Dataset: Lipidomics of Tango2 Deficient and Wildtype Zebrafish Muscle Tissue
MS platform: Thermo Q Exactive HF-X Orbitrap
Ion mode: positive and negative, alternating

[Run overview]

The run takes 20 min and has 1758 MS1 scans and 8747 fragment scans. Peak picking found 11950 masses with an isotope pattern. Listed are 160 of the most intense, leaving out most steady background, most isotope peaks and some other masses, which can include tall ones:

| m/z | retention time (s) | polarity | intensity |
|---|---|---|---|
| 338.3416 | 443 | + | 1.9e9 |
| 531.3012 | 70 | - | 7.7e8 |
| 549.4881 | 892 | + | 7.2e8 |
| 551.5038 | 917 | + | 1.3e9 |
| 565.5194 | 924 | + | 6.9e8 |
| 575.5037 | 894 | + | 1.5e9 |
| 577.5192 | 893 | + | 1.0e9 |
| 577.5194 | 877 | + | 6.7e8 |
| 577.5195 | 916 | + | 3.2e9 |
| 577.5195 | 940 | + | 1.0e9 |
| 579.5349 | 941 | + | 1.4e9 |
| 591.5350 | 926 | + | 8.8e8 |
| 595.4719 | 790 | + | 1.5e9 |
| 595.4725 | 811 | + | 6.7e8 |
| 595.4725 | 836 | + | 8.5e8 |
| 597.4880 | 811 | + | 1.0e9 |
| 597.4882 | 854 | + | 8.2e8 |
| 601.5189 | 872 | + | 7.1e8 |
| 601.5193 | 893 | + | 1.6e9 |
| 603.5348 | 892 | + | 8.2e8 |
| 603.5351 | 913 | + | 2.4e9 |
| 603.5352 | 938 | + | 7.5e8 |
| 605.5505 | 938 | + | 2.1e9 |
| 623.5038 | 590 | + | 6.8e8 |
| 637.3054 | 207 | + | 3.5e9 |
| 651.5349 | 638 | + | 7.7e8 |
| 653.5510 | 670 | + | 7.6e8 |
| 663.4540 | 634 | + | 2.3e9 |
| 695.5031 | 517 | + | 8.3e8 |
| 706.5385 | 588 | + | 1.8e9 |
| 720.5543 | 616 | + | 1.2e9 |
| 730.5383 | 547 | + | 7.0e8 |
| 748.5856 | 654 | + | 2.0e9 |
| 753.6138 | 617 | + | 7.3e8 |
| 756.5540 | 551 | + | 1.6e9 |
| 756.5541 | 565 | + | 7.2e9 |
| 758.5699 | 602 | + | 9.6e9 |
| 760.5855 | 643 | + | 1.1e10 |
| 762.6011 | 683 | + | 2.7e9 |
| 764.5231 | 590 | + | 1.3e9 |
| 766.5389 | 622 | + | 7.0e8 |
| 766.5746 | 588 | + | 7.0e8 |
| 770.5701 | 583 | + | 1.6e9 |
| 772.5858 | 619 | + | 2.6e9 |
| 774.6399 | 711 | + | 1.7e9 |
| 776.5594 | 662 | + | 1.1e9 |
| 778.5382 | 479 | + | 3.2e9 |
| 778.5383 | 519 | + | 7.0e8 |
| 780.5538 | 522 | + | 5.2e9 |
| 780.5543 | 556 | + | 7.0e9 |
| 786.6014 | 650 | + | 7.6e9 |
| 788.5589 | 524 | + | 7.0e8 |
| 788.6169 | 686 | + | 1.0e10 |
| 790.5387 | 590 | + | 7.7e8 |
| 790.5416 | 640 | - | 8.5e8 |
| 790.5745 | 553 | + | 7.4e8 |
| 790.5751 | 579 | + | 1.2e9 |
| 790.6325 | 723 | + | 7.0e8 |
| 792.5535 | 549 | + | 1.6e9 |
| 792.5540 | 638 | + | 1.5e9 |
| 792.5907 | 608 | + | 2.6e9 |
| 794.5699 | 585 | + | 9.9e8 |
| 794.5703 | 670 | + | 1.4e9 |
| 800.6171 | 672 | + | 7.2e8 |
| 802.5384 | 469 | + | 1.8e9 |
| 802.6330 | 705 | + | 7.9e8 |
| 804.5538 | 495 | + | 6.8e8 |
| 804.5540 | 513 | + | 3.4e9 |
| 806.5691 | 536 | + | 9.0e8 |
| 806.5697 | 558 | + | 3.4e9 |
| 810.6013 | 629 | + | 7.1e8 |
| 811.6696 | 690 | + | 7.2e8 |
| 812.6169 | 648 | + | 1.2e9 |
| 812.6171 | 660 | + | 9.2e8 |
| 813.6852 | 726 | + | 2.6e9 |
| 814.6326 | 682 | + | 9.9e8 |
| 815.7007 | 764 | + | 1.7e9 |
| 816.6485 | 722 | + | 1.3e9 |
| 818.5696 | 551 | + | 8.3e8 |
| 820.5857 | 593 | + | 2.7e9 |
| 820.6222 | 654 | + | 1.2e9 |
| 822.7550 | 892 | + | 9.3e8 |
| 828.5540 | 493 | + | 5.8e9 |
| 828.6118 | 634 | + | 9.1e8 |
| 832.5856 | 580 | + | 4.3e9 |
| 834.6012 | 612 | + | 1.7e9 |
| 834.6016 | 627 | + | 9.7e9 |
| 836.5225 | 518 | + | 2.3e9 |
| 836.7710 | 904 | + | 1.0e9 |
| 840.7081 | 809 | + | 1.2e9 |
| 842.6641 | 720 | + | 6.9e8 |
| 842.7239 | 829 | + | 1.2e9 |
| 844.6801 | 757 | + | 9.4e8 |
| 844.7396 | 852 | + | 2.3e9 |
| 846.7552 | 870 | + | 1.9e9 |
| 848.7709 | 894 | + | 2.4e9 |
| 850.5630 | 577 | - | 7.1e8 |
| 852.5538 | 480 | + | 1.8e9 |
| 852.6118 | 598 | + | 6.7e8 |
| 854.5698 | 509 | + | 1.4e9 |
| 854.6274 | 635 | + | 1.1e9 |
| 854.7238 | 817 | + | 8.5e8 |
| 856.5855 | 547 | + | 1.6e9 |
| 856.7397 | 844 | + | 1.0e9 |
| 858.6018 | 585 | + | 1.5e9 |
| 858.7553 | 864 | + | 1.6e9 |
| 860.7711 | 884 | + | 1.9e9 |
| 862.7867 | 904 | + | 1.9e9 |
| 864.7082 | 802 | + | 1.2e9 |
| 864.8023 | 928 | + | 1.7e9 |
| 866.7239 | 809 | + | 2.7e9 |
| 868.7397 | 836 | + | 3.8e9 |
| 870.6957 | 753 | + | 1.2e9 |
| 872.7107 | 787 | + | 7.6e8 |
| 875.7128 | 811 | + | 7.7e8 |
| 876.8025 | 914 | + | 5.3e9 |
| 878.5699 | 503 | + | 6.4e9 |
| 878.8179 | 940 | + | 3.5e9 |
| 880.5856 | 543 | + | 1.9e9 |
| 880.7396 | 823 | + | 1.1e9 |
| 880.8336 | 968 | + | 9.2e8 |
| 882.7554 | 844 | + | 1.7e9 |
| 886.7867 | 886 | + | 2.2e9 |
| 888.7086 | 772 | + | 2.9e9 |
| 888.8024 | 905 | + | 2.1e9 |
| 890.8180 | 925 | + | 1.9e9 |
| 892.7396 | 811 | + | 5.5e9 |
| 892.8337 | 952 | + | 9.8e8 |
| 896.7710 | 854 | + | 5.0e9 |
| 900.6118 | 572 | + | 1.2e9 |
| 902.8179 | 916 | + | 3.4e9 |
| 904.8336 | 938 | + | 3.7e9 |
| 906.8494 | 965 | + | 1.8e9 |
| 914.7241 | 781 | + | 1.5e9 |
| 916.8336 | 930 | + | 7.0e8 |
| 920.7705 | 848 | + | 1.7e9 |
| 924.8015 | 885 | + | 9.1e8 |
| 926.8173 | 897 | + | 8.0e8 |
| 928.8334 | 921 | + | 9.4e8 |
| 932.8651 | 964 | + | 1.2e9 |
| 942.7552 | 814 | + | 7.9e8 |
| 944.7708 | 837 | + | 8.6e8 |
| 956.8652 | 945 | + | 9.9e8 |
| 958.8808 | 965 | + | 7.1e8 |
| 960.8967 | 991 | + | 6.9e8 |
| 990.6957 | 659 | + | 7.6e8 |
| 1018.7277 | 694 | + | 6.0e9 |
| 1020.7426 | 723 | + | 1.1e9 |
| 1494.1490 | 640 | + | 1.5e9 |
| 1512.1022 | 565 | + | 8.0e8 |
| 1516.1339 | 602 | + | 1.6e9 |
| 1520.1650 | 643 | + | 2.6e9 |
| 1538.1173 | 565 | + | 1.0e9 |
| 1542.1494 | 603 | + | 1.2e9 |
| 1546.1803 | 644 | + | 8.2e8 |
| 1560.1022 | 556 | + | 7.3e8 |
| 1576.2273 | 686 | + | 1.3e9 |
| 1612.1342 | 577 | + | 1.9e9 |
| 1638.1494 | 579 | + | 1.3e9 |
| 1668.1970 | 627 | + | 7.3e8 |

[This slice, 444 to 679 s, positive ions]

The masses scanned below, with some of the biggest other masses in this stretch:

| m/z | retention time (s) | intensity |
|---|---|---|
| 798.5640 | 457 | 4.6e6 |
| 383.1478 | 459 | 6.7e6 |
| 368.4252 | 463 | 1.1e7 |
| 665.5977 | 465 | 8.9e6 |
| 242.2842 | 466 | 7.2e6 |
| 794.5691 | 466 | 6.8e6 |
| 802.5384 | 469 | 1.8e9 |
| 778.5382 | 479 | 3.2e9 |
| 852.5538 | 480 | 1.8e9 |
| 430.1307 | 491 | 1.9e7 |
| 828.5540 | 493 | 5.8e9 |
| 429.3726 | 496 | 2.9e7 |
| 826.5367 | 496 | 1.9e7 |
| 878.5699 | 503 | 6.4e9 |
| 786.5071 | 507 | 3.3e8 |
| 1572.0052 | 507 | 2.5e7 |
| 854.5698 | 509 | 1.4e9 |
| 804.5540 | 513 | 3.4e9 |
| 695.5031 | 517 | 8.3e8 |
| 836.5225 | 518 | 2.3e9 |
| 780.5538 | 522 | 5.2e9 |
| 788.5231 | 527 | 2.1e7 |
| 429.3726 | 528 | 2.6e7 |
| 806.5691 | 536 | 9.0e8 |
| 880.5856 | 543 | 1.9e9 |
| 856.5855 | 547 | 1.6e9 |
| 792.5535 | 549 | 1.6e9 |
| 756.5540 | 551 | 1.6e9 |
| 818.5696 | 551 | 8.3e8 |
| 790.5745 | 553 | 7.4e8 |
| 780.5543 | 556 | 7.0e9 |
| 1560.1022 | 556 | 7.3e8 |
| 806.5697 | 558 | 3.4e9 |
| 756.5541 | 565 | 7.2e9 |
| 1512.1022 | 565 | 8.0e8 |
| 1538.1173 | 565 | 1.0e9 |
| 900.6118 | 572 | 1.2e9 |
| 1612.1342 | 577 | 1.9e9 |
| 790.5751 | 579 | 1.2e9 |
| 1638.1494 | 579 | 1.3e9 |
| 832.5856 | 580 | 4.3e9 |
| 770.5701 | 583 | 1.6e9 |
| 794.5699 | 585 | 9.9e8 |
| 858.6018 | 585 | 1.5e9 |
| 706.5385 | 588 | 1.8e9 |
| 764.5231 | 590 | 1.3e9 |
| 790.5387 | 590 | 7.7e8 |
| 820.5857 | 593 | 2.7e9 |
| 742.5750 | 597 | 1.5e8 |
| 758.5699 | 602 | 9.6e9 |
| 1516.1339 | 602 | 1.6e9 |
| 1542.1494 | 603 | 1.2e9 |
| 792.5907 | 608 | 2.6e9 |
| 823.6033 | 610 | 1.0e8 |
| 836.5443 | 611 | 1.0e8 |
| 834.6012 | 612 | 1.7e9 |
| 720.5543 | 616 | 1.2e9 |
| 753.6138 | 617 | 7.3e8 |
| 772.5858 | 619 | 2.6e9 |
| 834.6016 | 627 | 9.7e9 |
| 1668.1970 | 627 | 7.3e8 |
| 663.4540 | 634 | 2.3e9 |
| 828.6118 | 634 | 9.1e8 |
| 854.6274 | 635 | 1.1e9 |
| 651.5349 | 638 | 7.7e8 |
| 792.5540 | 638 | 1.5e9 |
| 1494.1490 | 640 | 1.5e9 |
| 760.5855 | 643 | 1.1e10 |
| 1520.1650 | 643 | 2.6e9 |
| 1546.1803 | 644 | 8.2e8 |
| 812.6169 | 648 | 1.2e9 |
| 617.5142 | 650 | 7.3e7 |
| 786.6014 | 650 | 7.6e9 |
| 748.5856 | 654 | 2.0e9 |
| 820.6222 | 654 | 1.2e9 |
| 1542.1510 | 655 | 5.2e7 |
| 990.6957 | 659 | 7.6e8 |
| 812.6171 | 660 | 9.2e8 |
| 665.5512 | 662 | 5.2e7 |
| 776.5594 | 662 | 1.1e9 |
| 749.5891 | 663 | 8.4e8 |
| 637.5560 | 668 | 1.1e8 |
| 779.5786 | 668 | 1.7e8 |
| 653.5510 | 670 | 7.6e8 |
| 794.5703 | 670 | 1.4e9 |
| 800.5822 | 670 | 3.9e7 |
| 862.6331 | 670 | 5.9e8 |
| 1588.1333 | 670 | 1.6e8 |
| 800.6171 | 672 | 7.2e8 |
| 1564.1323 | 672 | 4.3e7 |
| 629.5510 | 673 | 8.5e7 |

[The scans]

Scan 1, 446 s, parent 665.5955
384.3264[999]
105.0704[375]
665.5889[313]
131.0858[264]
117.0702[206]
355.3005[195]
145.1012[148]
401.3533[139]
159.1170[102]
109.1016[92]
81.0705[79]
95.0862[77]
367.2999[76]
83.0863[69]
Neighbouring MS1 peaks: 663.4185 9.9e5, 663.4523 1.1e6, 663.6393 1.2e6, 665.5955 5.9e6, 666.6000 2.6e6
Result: Ion formula probably C44H77N2O2+. Estimated probability 0.53.
Annotated peaks: m/z 81.0705 C6H9+; m/z 83.0863 C6H11+; m/z 95.0862 C7H11+; m/z 105.0704 C8H9+; m/z 109.1016 C8H13+; m/z 117.0702 C9H9+; m/z 131.0858 C10H11+; m/z 145.1012 C11H13+; m/z 159.1170 C12H15+; m/z 355.3005 C25H39O+; m/z 367.2999 C26H39O+; m/z 401.3533 C26H45N2O+
Ranked candidates for C44H76N2O2 [M+H]+: CCCCCCCCC=CCCCCCCCC(=O)NCc1cccc(CNC(=O)CCCCCCCC=CCCCCCCCC)c1 10%; CCCCCCCCC=CCCCCCCCC(=O)NCc1ccc(CNC(=O)CCCCCCCC=CCCCCCCCC)cc1 5%; none of these 85%

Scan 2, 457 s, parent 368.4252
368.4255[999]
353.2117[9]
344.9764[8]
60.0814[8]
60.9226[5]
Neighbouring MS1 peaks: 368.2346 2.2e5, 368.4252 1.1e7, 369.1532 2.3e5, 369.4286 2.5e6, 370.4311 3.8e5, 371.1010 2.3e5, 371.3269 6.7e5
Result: Ion formula probably C25H54N+. This scan alone may not settle the call.

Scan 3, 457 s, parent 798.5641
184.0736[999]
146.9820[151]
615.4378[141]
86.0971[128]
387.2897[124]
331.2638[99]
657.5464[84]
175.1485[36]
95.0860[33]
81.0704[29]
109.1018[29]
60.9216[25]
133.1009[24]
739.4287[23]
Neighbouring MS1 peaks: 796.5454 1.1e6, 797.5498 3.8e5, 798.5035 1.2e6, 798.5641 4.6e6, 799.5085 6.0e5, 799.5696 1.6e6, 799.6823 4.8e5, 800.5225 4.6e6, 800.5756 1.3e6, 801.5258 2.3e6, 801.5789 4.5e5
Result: Ion formula probably C44H81NO9P+. Estimated probability 0.64.
Annotated peaks: m/z 86.0971 C5H12N+; m/z 184.0736 C5H15NO4P+; m/z 331.2638 C22H35O2+; m/z 657.5464 C42H73O5+ (loss of C2H8NO4P)

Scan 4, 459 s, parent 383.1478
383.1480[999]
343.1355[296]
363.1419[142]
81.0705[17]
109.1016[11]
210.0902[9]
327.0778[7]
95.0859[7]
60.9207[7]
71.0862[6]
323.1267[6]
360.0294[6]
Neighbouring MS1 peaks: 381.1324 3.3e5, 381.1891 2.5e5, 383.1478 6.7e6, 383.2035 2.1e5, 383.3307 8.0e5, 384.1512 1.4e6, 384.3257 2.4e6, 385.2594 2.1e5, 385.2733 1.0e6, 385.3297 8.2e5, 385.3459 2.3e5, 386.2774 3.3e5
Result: Losses from the precursor: HF to 363.1419. Small ions: 81.0705 C6H9+.

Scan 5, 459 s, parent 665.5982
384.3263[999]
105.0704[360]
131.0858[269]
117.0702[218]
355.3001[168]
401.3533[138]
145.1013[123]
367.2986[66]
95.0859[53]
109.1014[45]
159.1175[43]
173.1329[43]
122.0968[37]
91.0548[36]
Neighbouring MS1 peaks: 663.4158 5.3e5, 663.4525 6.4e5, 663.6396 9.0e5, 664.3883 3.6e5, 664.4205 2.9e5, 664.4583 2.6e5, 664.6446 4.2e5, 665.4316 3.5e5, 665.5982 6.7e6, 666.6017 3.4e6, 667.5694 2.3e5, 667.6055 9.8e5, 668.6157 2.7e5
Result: Ion formula probably C44H77N2O2+. Estimated probability 0.53.
Annotated peaks: m/z 95.0859 C7H11+; m/z 105.0704 C8H9+; m/z 109.1014 C8H13+; m/z 117.0702 C9H9+; m/z 131.0858 C10H11+; m/z 145.1013 C11H13+; m/z 159.1175 C12H15+; m/z 173.1329 C13H17+; m/z 355.3001 C25H39O+; m/z 401.3533 C26H45N2O+
Ranked candidates for C44H76N2O2 [M+H]+: CCCCCCCCC=CCCCCCCCC(=O)NCc1cccc(CNC(=O)CCCCCCCC=CCCCCCCCC)c1 10%; CCCCCCCCC=CCCCCCCCC(=O)NCc1ccc(CNC(=O)CCCCCCCC=CCCCCCCCC)cc1 5%; none of these 85%

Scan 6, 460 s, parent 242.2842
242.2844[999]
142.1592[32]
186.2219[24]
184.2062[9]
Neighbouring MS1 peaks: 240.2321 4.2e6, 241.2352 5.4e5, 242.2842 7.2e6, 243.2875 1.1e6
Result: Tentatively Tetrabutylammonium, CCCC[N+](CCCC)(CCCC)CCCC (C16H36N, [M]+). Estimated probability 0.54.
Annotated peaks: m/z 142.1592 C9H20N+ (loss of C7H16); m/z 184.2062 C12H26N+ (loss of C4H10); m/z 186.2219 C12H28N+ (loss of C4H8); m/z 242.2844 C16H36N+ precursor
Ranked candidates for C16H36N [M]+: Tetrabutylammonium, CCCC[N+](CCCC)(CCCC)CCCC 54%; none of these 46%

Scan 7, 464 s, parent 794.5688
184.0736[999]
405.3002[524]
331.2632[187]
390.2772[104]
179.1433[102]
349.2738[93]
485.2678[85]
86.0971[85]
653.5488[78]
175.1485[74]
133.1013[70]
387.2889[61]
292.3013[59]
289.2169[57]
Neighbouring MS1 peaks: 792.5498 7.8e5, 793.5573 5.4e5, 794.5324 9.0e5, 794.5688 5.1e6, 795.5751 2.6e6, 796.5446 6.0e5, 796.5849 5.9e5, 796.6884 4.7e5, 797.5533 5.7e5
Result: Ion formula probably C45H81NO8P+. Estimated probability 0.83. Likely class: Glycerophospholipids.
Annotated peaks: m/z 86.0971 C5H12N+; m/z 133.1013 C10H13+; m/z 175.1485 C13H19+; m/z 179.1433 C12H19O+; m/z 184.0736 C5H15NO4P+; m/z 289.2169 C19H29O2+; m/z 292.3013 C20H38N+; m/z 390.2772 C20H41NO4P+; m/z 485.2678 C25H42O7P+

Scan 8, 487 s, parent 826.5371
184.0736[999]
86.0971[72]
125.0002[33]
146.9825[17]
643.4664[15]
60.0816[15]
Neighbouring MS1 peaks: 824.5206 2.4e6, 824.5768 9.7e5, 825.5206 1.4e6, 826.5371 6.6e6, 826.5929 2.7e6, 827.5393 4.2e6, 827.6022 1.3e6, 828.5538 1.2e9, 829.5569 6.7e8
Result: Likely the lipid PC 40:10 (C48H76NO8P, [M+H]+). This scan alone may not settle the call. Estimated probability 0.89.
Annotated peaks: m/z 86.0971 C5H12N+; m/z 184.0736 C5H15NO4P+

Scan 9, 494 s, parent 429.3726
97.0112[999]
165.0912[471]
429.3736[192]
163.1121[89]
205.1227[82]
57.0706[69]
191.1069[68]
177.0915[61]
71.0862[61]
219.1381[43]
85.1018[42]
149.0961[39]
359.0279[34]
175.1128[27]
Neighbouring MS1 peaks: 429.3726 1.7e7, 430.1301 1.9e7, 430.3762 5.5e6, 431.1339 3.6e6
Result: Ion formula C29H49O2+; adduct and structure open. Some main peaks are unassigned, so the spectrum may be mixed.

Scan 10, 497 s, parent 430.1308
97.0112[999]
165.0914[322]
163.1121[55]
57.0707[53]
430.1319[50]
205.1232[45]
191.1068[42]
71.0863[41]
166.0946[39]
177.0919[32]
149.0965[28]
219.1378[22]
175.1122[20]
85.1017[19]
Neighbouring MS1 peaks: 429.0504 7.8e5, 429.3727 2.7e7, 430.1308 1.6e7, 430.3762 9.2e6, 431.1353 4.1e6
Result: Small ions: 163.1121 C11H15O+, 57.0707 C4H9+.

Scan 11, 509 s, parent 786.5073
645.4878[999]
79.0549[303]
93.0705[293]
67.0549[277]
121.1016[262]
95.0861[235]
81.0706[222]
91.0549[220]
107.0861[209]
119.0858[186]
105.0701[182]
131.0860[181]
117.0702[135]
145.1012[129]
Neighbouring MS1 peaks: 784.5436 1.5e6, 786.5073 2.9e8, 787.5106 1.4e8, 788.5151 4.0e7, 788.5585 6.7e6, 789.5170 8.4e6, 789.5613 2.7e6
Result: Lipid: PE 40:9 (C45H72NO8P, [M+H]+).
Annotated peaks: m/z 67.0549 C5H7+; m/z 79.0549 C6H7+; m/z 81.0706 C6H9+; m/z 91.0549 C7H7+; m/z 93.0705 C7H9+; m/z 95.0861 C7H11+; m/z 105.0701 C8H9+; m/z 107.0861 C8H11+; m/z 117.0702 C9H9+; m/z 119.0858 C9H11+; m/z 121.1016 C9H13+; m/z 131.0860 C10H11+; m/z 145.1012 C11H13+

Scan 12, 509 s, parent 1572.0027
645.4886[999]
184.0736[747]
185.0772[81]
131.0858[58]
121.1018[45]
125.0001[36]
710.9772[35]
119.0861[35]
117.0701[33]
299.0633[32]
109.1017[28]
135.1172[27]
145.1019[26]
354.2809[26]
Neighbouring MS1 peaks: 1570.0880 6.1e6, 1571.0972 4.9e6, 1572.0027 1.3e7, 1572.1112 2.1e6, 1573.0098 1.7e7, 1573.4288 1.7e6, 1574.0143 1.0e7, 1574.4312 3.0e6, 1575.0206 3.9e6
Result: Elutes with scan 11, and together they fit one molecule, C45H72NO8P, as [M+H]+ there and [2M+H]+ here. That would make the ion C90H145N2O16P2+.

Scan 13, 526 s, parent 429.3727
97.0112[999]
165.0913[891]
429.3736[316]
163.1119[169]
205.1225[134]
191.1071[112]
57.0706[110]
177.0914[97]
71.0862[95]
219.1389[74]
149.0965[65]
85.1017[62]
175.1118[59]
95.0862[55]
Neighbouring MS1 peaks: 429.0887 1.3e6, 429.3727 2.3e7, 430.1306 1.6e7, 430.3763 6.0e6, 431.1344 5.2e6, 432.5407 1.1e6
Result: Ion formula C29H49O2+; adduct and structure open. Estimated probability 0.99. Likely class: Prenol lipids.
Annotated peaks: m/z 57.0706 C4H9+; m/z 71.0862 C5H11+; m/z 85.1017 C6H13+; m/z 95.0862 C7H11+; m/z 149.0965 C10H13O+; m/z 163.1119 C11H15O+; m/z 165.0913 C10H13O2+; m/z 175.1118 C12H15O+; m/z 177.0914 C11H13O2+; m/z 191.1071 C12H15O2+; m/z 205.1225 C13H17O2+; m/z 219.1389 C14H19O2+; m/z 429.3736 C29H49O2+ precursor
Ranked candidates: Cc1c(C)c2c(c(C)c1O)C=CC(C)(CCCC(C)CCCC(C)CCCC(C)C)O2 as [M+H]+ 12%; Tocopherylquinone, CC1=C(C)C(=O)C(CCC(C)(O)CCCC(C)CCCC(C)CCCC(C)C)=C(C)C1=O as [M+H-H2O]+ 9%; Cc1c(C)c2c(c(C)c1O)CCC(C)(CCCC(C)CCCC(C)CCCC(C)(C)O)O2 as [M+H-H2O]+ 4%; 13-hydroxy-alpha-tocopherol, Cc1c(C)c2c(c(C)c1O)CCC(C)(CCCC(C)CCCC(C)CCCC(C)CO)O2 as [M+H-H2O]+ 3%; none of these 72%

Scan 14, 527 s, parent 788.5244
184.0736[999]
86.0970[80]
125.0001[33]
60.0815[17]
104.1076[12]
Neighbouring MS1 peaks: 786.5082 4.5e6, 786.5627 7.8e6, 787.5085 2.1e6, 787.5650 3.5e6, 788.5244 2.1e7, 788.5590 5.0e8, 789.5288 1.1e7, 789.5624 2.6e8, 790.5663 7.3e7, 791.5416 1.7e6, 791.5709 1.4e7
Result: Ion formula probably C45H75NO8P+. The spectrum may be mixed.
Annotated peaks: m/z 86.0970 C5H12N+; m/z 184.0736 C5H15NO4P+

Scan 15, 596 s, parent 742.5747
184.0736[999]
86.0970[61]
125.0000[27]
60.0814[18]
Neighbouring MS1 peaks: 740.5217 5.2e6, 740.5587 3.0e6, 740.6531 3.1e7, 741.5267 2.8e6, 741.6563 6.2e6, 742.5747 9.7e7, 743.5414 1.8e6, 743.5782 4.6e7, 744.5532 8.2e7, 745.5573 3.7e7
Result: Likely the lipid PC O-34:3 (C42H80NO7P, [M+H]+). Estimated probability 0.86.
Annotated peaks: m/z 86.0970 C5H12N+; m/z 184.0736 C5H15NO4P+

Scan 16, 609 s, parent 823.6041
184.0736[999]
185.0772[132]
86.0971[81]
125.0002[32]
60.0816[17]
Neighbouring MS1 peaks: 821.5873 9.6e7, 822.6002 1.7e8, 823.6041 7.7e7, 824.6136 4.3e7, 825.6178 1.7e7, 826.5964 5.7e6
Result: Ion formula probably C47H85NO8P+.

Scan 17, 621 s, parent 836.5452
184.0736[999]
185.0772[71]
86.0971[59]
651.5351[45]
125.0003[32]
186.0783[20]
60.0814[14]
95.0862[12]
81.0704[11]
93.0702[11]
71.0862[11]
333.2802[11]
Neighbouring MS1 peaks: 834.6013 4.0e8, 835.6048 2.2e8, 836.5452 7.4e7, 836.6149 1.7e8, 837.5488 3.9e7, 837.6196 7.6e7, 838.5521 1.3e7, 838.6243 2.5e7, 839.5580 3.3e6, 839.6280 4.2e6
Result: C46H79NO10P+; most likely C46H78NO10P as [M+H]+. No structure assigned. Estimated probability 0.92. Likely class: Glycerophospholipids. This scan alone may not settle the call. The spectrum may be mixed.
Annotated peaks: m/z 86.0971 C5H12N+; m/z 184.0736 C5H15NO4P+

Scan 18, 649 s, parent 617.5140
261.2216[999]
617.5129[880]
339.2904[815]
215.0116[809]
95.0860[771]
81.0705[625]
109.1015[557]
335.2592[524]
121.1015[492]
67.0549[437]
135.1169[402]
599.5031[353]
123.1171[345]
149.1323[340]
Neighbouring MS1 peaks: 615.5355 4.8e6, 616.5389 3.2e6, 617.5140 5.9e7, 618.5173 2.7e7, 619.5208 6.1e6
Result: Small ions: 135.1169 C10H15+, 123.1171 C9H15+, 121.1015 C9H13+, 109.1015 C8H13+, 95.0860 C7H11+, 81.0705 C6H9+, 67.0549 C5H7+.

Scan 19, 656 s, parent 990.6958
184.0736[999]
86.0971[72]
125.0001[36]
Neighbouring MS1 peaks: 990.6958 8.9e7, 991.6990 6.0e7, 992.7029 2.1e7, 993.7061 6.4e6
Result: Likely the lipid PC 52:12 (C60H96NO8P, [M+H]+). Estimated probability 0.84.
Annotated peaks: m/z 86.0971 C5H12N+; m/z 184.0736 C5H15NO4P+

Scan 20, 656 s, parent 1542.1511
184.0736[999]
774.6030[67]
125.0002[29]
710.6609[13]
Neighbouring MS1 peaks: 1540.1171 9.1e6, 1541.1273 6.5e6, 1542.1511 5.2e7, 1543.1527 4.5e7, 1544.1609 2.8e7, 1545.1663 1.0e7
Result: Likely the lipid PC 34:1 (C42H82NO8P, [2M+Na]+). Another ion of the same compound would help confirm this. Estimated probability 0.74.

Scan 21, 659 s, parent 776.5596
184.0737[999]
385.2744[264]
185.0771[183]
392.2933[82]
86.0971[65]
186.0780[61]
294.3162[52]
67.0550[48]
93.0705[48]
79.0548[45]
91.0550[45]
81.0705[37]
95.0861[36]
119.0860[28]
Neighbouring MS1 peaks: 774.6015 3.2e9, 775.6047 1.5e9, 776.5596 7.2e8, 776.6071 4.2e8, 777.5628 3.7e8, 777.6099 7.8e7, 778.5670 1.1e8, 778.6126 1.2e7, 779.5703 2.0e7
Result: Ion formula probably C45H79NO7P+. Estimated probability 0.85. Likely class: Glycerophospholipids.
Annotated peaks: m/z 67.0550 C5H7+; m/z 79.0548 C6H7+; m/z 86.0971 C5H12N+; m/z 91.0550 C7H7+; m/z 93.0705 C7H9+; m/z 184.0737 C5H15NO4P+; m/z 294.3162 C20H40N+; m/z 392.2933 C20H43NO4P+

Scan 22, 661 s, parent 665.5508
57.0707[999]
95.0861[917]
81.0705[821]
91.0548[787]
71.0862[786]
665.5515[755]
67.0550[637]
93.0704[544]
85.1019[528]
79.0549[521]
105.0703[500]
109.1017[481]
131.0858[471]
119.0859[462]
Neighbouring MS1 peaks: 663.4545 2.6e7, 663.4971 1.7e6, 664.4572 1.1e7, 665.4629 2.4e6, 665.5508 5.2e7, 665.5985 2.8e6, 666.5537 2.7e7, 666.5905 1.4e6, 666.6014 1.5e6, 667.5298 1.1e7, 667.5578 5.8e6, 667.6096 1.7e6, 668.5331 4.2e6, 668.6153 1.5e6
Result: Ion formula probably C44H73O4+.
Annotated peaks: m/z 57.0707 C4H9+; m/z 67.0550 C5H7+; m/z 71.0862 C5H11+; m/z 79.0549 C6H7+; m/z 81.0705 C6H9+; m/z 85.1019 C6H13+; m/z 91.0548 C7H7+; m/z 93.0704 C7H9+; m/z 95.0861 C7H11+; m/z 105.0703 C8H9+; m/z 109.1017 C8H13+; m/z 119.0859 C9H11+; m/z 131.0858 C10H11+; m/z 665.5515 C44H73O4+ precursor

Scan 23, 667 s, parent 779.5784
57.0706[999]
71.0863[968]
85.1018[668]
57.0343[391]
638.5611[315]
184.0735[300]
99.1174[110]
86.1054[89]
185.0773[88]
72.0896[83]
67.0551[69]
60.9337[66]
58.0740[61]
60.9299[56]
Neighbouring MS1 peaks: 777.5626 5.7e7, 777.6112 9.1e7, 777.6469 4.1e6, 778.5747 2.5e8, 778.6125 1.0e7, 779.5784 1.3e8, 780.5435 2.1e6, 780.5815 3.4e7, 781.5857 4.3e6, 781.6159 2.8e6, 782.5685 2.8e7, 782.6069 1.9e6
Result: Ion formula probably C45H81NO7P+. What was isolated is the M+1 isotope of that ion. Estimated probability 0.75.

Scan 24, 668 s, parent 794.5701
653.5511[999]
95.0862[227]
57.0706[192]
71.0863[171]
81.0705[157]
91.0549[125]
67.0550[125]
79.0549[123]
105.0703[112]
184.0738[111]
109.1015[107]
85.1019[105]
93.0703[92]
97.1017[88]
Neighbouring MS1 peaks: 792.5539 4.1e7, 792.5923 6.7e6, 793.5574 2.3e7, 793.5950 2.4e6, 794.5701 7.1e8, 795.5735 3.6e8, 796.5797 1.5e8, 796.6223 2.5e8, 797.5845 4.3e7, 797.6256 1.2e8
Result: Ion formula C45H81NO8P+; adduct and structure open. Estimated probability 1.00. Likely class: Glycerophospholipids.
Annotated peaks: m/z 57.0706 C4H9+; m/z 67.0550 C5H7+; m/z 71.0863 C5H11+; m/z 79.0549 C6H7+; m/z 81.0705 C6H9+; m/z 85.1019 C6H13+; m/z 91.0549 C7H7+; m/z 93.0703 C7H9+; m/z 95.0862 C7H11+; m/z 97.1017 C7H13+; m/z 105.0703 C8H9+; m/z 109.1015 C8H13+; m/z 184.0738 C5H15NO4P+

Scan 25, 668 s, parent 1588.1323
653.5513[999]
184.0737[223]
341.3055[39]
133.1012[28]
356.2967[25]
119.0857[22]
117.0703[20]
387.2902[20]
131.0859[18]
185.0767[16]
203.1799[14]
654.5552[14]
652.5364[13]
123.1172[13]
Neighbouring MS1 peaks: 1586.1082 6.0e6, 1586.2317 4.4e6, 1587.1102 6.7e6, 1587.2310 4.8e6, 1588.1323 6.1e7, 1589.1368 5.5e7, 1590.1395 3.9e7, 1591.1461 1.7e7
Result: Ion formula C90H161N2O16P2+; adduct and structure open. Another ion of the same compound would help confirm this. Some main peaks are unassigned, so the spectrum may be mixed.

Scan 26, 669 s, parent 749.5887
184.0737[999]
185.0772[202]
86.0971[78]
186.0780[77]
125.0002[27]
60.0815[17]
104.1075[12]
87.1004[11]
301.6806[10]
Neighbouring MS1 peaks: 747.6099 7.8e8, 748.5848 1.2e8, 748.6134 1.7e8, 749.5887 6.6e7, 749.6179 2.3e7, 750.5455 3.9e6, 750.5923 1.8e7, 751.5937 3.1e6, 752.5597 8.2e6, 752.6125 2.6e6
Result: Likely the lipid PC 33:0 (C41H82NO8P, [M+H]+). What was isolated is the M+1 isotope of that ion. Estimated probability 0.84.

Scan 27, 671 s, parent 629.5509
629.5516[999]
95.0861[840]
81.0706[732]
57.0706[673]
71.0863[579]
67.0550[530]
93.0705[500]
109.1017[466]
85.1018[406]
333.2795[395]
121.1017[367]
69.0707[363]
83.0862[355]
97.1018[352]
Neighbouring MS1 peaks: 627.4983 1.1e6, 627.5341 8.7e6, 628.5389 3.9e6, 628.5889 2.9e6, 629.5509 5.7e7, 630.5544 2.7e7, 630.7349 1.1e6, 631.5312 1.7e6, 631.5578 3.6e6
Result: Ion formula probably C41H73O4+. Estimated probability 0.74.
Annotated peaks: m/z 57.0706 C4H9+; m/z 67.0550 C5H7+; m/z 69.0707 C5H9+; m/z 71.0863 C5H11+; m/z 81.0706 C6H9+; m/z 83.0862 C6H11+; m/z 85.1018 C6H13+; m/z 93.0705 C7H9+; m/z 95.0861 C7H11+; m/z 97.1018 C7H13+; m/z 109.1017 C8H13+; m/z 121.1017 C9H13+; m/z 333.2795 C22H37O2+; m/z 629.5516 C41H73O4+ precursor

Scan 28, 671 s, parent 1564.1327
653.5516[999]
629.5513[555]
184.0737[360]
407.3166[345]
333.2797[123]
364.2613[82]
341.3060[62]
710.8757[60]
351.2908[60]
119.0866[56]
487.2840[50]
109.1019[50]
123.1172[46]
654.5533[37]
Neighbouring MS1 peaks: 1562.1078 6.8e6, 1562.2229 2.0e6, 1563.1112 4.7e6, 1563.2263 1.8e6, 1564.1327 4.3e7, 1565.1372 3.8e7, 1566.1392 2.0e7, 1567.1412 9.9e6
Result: Ion formula probably C88H161N2O16P2+. Another ion of the same compound would help confirm this. Some main peaks are unassigned, so the spectrum may be mixed.

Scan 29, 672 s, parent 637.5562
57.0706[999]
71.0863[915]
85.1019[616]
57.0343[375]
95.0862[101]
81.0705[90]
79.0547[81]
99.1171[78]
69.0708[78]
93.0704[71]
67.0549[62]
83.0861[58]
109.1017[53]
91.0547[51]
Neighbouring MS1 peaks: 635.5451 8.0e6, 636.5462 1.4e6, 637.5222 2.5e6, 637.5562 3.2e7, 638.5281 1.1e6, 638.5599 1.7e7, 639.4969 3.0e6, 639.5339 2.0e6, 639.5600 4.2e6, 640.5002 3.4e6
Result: Formula only (level 4): ion C43H73O3+; adduct uncertain.
Annotated peaks: m/z 57.0343 C3H5O+; m/z 57.0706 C4H9+; m/z 67.0549 C5H7+; m/z 69.0708 C5H9+; m/z 71.0863 C5H11+; m/z 79.0547 C6H7+; m/z 81.0705 C6H9+; m/z 83.0861 C6H11+; m/z 85.1019 C6H13+; m/z 91.0547 C7H7+; m/z 93.0704 C7H9+; m/z 95.0862 C7H11+; m/z 99.1171 C7H15+; m/z 109.1017 C8H13+

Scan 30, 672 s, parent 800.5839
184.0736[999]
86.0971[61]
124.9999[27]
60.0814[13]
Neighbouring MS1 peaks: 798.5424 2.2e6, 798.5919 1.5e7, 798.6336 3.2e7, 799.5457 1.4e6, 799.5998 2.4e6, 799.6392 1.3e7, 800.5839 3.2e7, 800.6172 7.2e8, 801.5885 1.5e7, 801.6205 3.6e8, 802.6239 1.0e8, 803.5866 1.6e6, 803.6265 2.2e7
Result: Ion formula probably C44H83NO9P+. Estimated probability 0.88. Likely class: Glycerophospholipids. The spectrum may be mixed.
Annotated peaks: m/z 86.0971 C5H12N+; m/z 184.0736 C5H15NO4P+

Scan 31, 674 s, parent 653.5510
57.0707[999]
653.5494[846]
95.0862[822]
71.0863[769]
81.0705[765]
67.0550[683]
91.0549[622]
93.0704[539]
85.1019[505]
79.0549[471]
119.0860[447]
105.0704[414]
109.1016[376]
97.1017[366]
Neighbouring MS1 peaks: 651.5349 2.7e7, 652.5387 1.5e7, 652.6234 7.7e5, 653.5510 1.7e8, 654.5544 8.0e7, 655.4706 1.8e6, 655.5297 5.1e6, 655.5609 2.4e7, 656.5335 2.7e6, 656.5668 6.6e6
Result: Ion formula C43H73O4+; adduct and structure open. Estimated probability 0.91. Likely class: Glycerolipids.
Annotated peaks: m/z 57.0707 C4H9+; m/z 67.0550 C5H7+; m/z 71.0863 C5H11+; m/z 79.0549 C6H7+; m/z 81.0705 C6H9+; m/z 85.1019 C6H13+; m/z 91.0549 C7H7+; m/z 93.0704 C7H9+; m/z 95.0862 C7H11+; m/z 97.1017 C7H13+; m/z 105.0704 C8H9+; m/z 109.1016 C8H13+; m/z 119.0860 C9H11+; m/z 653.5494 C43H73O4+ precursor

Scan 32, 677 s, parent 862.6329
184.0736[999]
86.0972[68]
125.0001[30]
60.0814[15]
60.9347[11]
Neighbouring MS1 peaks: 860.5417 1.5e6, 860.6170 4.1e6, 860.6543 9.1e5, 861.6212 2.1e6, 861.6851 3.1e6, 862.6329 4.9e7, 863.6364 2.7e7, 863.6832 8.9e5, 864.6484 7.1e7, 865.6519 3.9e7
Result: [M+H]+ of PC 42:6, C50H88NO8P (rule-based lipid annotation).
Annotated peaks: m/z 86.0972 C5H12N+; m/z 184.0736 C5H15NO4P+

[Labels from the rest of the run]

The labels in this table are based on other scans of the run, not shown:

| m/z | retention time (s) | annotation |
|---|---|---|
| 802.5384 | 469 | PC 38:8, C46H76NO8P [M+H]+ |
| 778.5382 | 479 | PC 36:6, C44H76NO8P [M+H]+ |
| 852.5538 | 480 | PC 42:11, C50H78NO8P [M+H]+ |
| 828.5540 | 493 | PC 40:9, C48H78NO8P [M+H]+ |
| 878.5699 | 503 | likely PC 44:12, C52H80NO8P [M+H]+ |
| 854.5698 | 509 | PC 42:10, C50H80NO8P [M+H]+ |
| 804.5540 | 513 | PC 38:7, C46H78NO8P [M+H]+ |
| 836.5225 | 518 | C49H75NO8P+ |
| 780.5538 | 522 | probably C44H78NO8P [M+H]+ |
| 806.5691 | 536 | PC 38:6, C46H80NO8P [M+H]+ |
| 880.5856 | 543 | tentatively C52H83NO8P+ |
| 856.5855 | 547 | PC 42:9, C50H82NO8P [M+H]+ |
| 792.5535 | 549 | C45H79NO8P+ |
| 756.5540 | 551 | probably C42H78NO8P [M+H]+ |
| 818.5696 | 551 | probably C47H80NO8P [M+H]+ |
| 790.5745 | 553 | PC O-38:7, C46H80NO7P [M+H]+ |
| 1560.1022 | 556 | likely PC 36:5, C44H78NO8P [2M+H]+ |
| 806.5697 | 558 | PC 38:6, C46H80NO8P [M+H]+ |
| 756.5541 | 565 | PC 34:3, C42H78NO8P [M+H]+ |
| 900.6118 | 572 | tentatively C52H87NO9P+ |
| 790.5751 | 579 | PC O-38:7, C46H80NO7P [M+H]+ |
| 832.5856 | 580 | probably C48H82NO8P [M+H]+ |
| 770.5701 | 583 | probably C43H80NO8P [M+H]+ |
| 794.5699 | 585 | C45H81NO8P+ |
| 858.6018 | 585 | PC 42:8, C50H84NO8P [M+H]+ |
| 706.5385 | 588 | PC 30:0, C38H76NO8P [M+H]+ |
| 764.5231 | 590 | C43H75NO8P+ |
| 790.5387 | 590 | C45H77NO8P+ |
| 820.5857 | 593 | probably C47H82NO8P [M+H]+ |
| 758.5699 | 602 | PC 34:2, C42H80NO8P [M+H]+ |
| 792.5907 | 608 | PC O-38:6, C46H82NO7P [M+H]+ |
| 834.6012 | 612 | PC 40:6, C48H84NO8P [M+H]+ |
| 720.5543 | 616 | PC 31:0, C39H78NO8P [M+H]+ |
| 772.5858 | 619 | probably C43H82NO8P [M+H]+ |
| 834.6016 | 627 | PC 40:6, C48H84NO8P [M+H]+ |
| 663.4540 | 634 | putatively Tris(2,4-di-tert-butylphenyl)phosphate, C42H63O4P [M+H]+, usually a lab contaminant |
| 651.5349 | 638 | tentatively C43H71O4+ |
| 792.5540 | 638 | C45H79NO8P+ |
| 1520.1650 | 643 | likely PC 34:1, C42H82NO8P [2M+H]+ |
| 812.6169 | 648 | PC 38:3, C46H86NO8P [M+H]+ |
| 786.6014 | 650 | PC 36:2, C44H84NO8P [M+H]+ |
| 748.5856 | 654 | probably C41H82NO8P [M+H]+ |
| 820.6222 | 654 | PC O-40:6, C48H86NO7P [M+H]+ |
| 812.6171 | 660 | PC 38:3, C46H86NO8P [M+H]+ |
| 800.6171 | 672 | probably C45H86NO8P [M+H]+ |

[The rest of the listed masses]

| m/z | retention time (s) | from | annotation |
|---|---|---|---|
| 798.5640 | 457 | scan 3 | tentatively C44H81NO9P+ |
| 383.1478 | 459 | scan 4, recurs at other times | unlabelled (perhaps background, or a peak's tail) |
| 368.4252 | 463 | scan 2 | tentatively C25H54N+ |
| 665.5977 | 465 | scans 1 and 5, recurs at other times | tentatively C44H77N2O2+ (perhaps background, or a peak's tail) |
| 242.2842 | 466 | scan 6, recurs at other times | tentatively Tetrabutylammonium, C16H36N [M]+, usually a lab contaminant (perhaps background, or a peak's tail) |
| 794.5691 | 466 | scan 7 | tentatively C45H81NO8P+ |
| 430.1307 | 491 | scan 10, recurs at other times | unlabelled (perhaps background, or a peak's tail) |
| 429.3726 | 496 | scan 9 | probably C29H49O2+ (the spectrum may be mixed) |
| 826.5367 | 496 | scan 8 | likely PC 40:10, C48H76NO8P [M+H]+ |
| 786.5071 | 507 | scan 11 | PE 40:9, C45H72NO8P [M+H]+ |
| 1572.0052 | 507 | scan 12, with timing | probably [2M+H]+ of the molecule that gives 786.5071 (PE 40:9) |
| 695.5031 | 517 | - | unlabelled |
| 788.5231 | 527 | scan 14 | tentatively C45H75NO8P+ (the spectrum may be mixed) |
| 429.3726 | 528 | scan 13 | C29H49O2+ |
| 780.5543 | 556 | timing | probably [M+H]+ of the molecule that gives 1560.1022 (likely PC 36:5) |
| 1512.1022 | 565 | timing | probably [2M+H]+ of the molecule that gives 756.5541 (PC 34:3) |
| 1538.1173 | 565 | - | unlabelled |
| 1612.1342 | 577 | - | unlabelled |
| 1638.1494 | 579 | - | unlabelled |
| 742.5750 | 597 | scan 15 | likely PC O-34:3, C42H80NO7P [M+H]+ |
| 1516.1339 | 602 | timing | probably [2M+H]+ of the molecule that gives 758.5699 (PC 34:2) |
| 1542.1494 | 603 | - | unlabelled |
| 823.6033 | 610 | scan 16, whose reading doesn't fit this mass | unlabelled |
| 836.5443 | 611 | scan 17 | probably C46H78NO10P [M+H]+ (the spectrum may be mixed) |
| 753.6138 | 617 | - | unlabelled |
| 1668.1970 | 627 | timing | probably [2M+H]+ of the molecule that gives 834.6016 (PC 40:6) |
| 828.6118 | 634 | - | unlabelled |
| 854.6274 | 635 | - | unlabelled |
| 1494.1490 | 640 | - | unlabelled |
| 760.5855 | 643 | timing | probably [M+H]+ of the molecule that gives 1520.1650 (likely PC 34:1) |
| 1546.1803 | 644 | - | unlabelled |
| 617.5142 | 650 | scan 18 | unlabelled |
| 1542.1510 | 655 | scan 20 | likely PC 34:1, C42H82NO8P [2M+Na]+ |
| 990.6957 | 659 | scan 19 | likely PC 52:12, C60H96NO8P [M+H]+ |
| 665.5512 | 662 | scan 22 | tentatively C44H73O4+ |
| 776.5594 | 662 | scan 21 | tentatively C45H79NO7P+ |
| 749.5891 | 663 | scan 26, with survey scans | probably an isotope peak of 748.5856 |
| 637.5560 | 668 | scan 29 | C43H73O3+ |
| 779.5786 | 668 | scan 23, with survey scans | probably an isotope peak of 778.5746 |
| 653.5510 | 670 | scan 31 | C43H73O4+ |
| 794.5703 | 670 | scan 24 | C45H81NO8P+ |
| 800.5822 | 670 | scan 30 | tentatively C44H83NO9P+ (the spectrum may be mixed) |
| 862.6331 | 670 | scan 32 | PC 42:6, C50H88NO8P [M+H]+ |
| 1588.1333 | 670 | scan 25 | probably C90H161N2O16P2+ (the spectrum may be mixed) |
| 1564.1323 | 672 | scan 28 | tentatively C88H161N2O16P2+ (the spectrum may be mixed) |
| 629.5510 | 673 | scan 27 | tentatively C41H73O4+ |

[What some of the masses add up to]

- At 507 s, 2 masses probably come from one molecule, PE 40:9 (C45H72NO8P): 786.5071 [M+H]+ and 1572.0052 [2M+H]+.
- At 556 s, 2 masses probably come from one molecule, likely PC 36:5 (C44H78NO8P): 1560.1022 [2M+H]+ and 780.5543 [M+H]+.
- At 565 s, 2 masses probably come from one molecule, PC 34:3 (C42H78NO8P): 756.5541 [M+H]+ and 1512.1022 [2M+H]+.
- At 602 s, 2 masses probably come from one molecule, PC 34:2 (C42H80NO8P): 758.5699 [M+H]+ and 1516.1339 [2M+H]+.
- At 627 s, 2 masses probably come from one molecule, PC 40:6 (C48H84NO8P): 834.6016 [M+H]+ and 1668.1970 [2M+H]+.
- At 643 s, 2 masses probably come from one molecule, likely PC 34:1 (C42H82NO8P): 1520.1650 [2M+H]+ and 760.5855 [M+H]+.